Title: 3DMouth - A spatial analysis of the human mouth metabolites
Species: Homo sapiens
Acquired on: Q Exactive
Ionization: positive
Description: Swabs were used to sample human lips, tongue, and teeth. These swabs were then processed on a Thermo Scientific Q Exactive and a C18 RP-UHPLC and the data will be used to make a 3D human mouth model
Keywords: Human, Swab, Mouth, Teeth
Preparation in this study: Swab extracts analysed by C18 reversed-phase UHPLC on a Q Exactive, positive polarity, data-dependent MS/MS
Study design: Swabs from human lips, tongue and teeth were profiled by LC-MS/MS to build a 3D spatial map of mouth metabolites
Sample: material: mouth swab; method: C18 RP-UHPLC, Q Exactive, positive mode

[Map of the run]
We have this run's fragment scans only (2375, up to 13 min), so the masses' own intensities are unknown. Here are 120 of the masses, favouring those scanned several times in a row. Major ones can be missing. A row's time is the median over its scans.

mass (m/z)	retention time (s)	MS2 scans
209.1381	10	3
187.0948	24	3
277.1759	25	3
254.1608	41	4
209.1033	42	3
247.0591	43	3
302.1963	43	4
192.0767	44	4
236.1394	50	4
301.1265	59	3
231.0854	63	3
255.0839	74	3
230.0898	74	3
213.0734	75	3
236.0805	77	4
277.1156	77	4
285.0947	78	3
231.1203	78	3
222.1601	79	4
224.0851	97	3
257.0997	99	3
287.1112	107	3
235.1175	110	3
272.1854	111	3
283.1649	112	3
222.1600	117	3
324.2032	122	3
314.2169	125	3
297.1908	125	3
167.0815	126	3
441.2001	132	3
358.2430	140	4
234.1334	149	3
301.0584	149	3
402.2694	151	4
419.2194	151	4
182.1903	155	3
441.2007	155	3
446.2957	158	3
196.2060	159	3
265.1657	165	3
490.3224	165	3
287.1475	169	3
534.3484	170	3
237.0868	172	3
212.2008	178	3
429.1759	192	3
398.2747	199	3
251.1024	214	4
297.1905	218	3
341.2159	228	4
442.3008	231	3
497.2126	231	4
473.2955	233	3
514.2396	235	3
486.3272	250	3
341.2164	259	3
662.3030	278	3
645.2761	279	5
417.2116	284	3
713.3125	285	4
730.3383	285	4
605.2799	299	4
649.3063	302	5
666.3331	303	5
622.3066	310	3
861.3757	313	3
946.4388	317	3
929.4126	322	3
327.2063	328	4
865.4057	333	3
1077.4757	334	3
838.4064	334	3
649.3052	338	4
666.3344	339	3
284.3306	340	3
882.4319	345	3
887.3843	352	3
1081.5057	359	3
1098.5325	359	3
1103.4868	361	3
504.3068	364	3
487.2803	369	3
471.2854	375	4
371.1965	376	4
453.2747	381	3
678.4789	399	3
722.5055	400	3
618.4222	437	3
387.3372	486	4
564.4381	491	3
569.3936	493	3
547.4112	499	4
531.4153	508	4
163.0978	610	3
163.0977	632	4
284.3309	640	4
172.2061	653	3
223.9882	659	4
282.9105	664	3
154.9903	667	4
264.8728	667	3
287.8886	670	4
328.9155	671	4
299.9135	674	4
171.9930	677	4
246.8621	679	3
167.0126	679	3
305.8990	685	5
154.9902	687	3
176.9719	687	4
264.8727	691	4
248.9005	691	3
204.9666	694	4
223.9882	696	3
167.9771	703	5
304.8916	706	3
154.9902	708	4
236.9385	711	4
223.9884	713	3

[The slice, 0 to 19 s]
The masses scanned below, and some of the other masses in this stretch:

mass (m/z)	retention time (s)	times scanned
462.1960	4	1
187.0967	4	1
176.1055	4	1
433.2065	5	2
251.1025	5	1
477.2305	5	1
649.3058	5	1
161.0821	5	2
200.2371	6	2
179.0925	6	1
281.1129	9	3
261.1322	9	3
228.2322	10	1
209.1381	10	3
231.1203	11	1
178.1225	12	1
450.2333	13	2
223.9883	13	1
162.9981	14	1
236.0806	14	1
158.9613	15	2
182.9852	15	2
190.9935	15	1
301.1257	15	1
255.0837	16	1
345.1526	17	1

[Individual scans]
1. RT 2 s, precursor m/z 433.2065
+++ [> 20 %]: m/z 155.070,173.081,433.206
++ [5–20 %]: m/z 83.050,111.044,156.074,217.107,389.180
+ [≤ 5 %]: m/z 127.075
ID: [M+H]+ of C20H32O10; best candidate, uncertain: 1,4,7,14,17,20-hexaoxacyclohexacosane-8,13,21,26-tetrone, O=C1CCCCC(=O)OCCOCCOC(=O)CCCCC(=O)OCCOCCO1. (p = 0.67). Class: Carboxylic acids and derivatives.
Ranked candidates for C20H32O10 [M+H]+:
  1,4,7,14,17,20-hexaoxacyclohexacosane-8,13,21,26-tetrone, O=C1CCCCC(=O)OCCOCCOC(=O)CCCCC(=O)OCCOCCO1: 0.67
  none of these: 0.33
Peak formulas, by exact mass:
  433.206: C20H33O10+ precursor
  389.180: C18H29O9+ (loss of C2H4O)
  217.107: C10H17O5+
  173.081: C8H13O4+
  127.075: C7H11O2+
  111.044: C6H7O2+
  83.050: C5H7O+

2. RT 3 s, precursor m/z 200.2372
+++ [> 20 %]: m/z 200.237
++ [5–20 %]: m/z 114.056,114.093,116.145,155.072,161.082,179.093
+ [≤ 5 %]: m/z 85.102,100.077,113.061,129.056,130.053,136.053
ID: Best ion formula, uncertain: C13H30N+. A better scan would help confirm this.

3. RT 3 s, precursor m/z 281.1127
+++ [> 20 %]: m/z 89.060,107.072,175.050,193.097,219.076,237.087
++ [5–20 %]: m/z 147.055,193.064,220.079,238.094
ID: Candidate ion formulas, none certain: C13H17N2O5+ 0.76. The first would be C13H16N2O5 as [M+H]+. If C13H17N2O5+: assigned ions: 237.087 C11H13N2O4+, 219.076 C11H11N2O3+, 193.097 C10H13N2O2+, 175.050 C9H7N2O2+, 147.055 C8H7N2O+, 107.072 C4H11O3+, 89.060 C4H9O2+. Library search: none.

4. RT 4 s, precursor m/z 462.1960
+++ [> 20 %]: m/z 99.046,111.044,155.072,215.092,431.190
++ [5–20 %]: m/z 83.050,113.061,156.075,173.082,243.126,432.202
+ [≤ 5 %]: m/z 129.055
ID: Small ions: 99.046 C5H7O2+. Candidate ion formulas, none certain: C20H32NO11+ 0.41. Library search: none.

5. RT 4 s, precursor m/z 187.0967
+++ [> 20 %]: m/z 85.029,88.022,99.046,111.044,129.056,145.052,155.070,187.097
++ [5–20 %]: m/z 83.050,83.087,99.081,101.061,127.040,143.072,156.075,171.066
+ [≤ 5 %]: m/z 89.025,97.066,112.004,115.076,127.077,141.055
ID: Likely formula C9H14O4 ([M+H]+, ion C9H15O4+). (p = 0.72).
Ranked candidates for C9H14O4 [M+H]+:
  4-(1-methoxyethoxy)-2,5-dimethylfuran-3-one, COC(C)OC1=C(C)OC(C)C1=O: 0.16
  none of these: 0.84
Peak formulas, by exact mass:
  187.097: C9H15O4+ precursor
  171.066: C8H11O4+ (loss of CH4)
  145.052: C6H9O4+ (loss of C3H6)
  143.072: C7H11O3+ (loss of C2H4O)
  141.055: C7H9O3+ (loss of C2H6O)
  129.056: C6H9O3+ (loss of C3H6O)
  127.077: C7H11O2+ (loss of C2H4O2)
  127.040: C6H7O3+ (loss of C3H8O)
  115.076: C6H11O2+ (loss of C3H4O2)
  111.044: C6H7O2+ (loss of C3H8O2)
  101.061: C5H9O2+ (loss of C4H6O2)
  99.081: C6H11O+ (loss of C3H4O3)
  99.046: C5H7O2+ (loss of C4H8O2)
  97.066: C6H9O+ (loss of C3H6O3)
  85.029: C4H5O2+ (loss of C5H10O2)
  83.087: C6H11+ (loss of C3H4O4)
  83.050: C5H7O+ (loss of C4H8O3)

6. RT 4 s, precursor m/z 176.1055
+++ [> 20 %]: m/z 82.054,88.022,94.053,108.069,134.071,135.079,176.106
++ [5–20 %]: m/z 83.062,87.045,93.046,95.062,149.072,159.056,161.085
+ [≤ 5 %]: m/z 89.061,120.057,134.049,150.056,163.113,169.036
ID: Best ion formula, uncertain: C11H14NO+. A better scan would help confirm this.

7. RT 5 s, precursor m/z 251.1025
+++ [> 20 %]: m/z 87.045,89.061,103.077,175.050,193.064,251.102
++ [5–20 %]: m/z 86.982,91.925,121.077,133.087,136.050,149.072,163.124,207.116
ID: Small ions: 103.077 C5H11O2+, 89.061 C4H9O2+, 87.045 C4H7O2+. Formula: undetermined. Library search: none.

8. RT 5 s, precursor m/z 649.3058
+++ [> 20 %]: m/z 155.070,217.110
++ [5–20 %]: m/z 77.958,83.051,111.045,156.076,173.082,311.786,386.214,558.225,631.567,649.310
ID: Best ion formula, uncertain: C30H49O15+. (p = 0.66).
Ranked candidates for C30H48O15 [M+H]+:
  O=C1CCCCC(=O)OCCOCCOC(=O)CCCCC(=O)OCCOCCOC(=O)CCCCC(=O)OCCOCCO1 (in silico): 0.22
  none of these: 0.78
Peak formulas, by exact mass:
  649.310: C30H49O15+ precursor
  173.082: C8H13O4+
  111.045: C6H7O2+
  83.051: C5H7O+

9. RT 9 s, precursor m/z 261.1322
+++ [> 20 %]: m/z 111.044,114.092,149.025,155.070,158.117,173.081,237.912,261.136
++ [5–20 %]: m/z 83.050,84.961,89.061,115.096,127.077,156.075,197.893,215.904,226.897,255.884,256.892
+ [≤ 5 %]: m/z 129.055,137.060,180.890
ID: Likely magnesium adduct ion: MgC12H19N3O2+. (p = 0.65)

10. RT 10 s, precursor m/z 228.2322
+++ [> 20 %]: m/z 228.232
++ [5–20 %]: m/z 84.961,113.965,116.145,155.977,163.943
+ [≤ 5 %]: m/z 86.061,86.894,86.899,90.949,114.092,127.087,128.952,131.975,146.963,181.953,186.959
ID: Best ion formula, uncertain: C14H30NO+.

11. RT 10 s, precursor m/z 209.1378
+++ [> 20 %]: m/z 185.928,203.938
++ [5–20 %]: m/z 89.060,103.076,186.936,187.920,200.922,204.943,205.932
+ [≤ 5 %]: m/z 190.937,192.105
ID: Composition C9H21O5+; not identified further. Some main peaks are unassigned, so the spectrum may be mixed.

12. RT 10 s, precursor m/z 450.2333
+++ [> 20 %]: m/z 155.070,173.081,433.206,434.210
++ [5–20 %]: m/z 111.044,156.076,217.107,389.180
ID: Likely 1,4,7,14,17,20-hexaoxacyclohexacosane-8,13,21,26-tetrone, O=C1CCCCC(=O)OCCOCCOC(=O)CCCCC(=O)OCCOCCO1 (C20H32O10, [M+NH4]+). (p = 0.74). Class: Carboxylic acids and derivatives.
Ranked candidates for C20H32O10 [M+NH4]+:
  1,4,7,14,17,20-hexaoxacyclohexacosane-8,13,21,26-tetrone, O=C1CCCCC(=O)OCCOCCOC(=O)CCCCC(=O)OCCOCCO1: 0.74
  none of these: 0.26
Peak formulas, by exact mass:
  433.206: C20H33O10+ (loss of NH3)
  389.180: C18H29O9+ (loss of C2H7NO)
  217.107: C10H17O5+
  173.081: C8H13O4+
  111.044: C6H7O2+

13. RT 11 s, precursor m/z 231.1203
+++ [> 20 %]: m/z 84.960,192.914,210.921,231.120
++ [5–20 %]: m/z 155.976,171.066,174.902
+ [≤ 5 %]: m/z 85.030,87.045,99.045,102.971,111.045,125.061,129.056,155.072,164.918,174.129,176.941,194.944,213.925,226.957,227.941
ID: Best ion formula, uncertain: C9H20NaO5+. A better scan would help confirm this. Some main peaks are unassigned, so the spectrum may be mixed.

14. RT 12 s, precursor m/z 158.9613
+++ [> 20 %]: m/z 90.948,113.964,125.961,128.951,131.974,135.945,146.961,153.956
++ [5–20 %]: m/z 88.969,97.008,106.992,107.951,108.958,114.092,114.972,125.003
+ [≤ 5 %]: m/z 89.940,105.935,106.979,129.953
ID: Likely salt cluster ion. (p = 0.80)

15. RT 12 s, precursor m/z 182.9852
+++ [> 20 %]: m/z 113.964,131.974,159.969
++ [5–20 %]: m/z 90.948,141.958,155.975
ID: Likely inorganic or metal-containing ion. (p = 0.80)

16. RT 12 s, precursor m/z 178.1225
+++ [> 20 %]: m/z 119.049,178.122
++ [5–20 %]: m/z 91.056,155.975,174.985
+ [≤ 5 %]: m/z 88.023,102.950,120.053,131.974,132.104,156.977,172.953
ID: Best ion formula, uncertain: C11H16NO+. (p = 0.87).
Peak formulas, by exact mass:
  178.122: C11H16NO+ precursor
  119.049: C8H7O+ (loss of C3H9N)
  91.056: C7H7+ (loss of C4H9NO)

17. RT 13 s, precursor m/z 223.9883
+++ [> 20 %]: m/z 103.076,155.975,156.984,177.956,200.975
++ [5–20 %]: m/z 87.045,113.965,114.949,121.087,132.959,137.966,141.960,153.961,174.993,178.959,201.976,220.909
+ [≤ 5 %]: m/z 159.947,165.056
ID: Likely inorganic or metal-containing ion. (p = 0.80)

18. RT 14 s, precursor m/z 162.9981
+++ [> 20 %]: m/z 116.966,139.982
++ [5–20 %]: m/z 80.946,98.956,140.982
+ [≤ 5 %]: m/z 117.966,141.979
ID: Likely inorganic or metal-containing ion. (p = 0.80)

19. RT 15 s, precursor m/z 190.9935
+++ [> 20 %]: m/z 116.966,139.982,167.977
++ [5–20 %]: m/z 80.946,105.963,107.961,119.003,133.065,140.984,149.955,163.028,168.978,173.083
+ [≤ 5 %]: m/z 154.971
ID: Likely inorganic or metal-containing ion. (p = 0.80)

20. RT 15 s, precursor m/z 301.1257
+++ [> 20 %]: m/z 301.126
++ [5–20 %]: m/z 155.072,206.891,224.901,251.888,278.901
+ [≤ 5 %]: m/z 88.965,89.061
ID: Best ion formula, uncertain: C12H22NaO7+. A better scan would help confirm this.

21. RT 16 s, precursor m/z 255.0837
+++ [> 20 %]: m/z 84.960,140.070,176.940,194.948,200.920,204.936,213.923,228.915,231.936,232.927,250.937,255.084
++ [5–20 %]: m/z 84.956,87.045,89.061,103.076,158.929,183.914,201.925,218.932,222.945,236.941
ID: Best ion formula, uncertain: C10H16NaO6+. Another ion of the same compound would help confirm this. Some main peaks are unassigned, so the spectrum may be mixed.

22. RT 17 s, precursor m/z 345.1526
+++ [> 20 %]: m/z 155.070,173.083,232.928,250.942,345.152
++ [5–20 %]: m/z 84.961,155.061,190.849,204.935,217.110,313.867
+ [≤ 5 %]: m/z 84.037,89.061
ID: Composition C14H26NaO8+; not identified further. Another ion of the same compound would help confirm this.

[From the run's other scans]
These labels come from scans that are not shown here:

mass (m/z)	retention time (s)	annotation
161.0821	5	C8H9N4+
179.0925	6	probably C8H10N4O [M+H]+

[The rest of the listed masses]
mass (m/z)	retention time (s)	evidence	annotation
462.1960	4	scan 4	unlabelled
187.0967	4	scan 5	probably C9H14O4 [M+H]+
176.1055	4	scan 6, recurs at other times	tentatively C11H14NO+ (perhaps background, or a peak's tail)
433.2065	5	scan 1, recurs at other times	tentatively 1,4,7,14,17,20-hexaoxacyclohexacosane-8,13,21,26-tetrone, C20H32O10 [M+H]+, usually a lab contaminant (perhaps background, or a peak's tail)
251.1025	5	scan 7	unlabelled
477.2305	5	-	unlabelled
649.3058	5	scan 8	tentatively C30H49O15+
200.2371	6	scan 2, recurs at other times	tentatively C13H30N+ (perhaps background, or a peak's tail)
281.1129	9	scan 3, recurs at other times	unlabelled (perhaps background, or a peak's tail)
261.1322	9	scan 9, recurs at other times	probably a magnesium adduct ion (perhaps background, or a peak's tail)
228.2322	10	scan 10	tentatively C14H30NO+
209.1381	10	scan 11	probably C9H21O5+ (the spectrum may be mixed)
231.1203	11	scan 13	tentatively C9H20NaO5+ (the spectrum may be mixed)
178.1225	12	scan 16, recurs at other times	tentatively C11H16NO+ (perhaps background, or a peak's tail)
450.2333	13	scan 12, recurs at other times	likely 1,4,7,14,17,20-hexaoxacyclohexacosane-8,13,21,26-tetrone, C20H32O10 [M+NH4]+, usually a lab contaminant (perhaps background, or a peak's tail)
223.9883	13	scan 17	probably an inorganic or metal-containing ion
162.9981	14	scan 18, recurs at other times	probably an inorganic or metal-containing ion (perhaps background, or a peak's tail)
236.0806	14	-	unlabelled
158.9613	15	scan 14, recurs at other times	probably a salt cluster ion (perhaps background, or a peak's tail)
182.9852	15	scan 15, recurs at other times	probably an inorganic or metal-containing ion (perhaps background, or a peak's tail)
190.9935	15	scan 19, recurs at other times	probably an inorganic or metal-containing ion (perhaps background, or a peak's tail)
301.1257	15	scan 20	tentatively C12H22NaO7+
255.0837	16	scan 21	tentatively C10H16NaO6+ (the spectrum may be mixed)
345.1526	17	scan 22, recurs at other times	probably C14H26NaO8+ (perhaps background, or a peak's tail)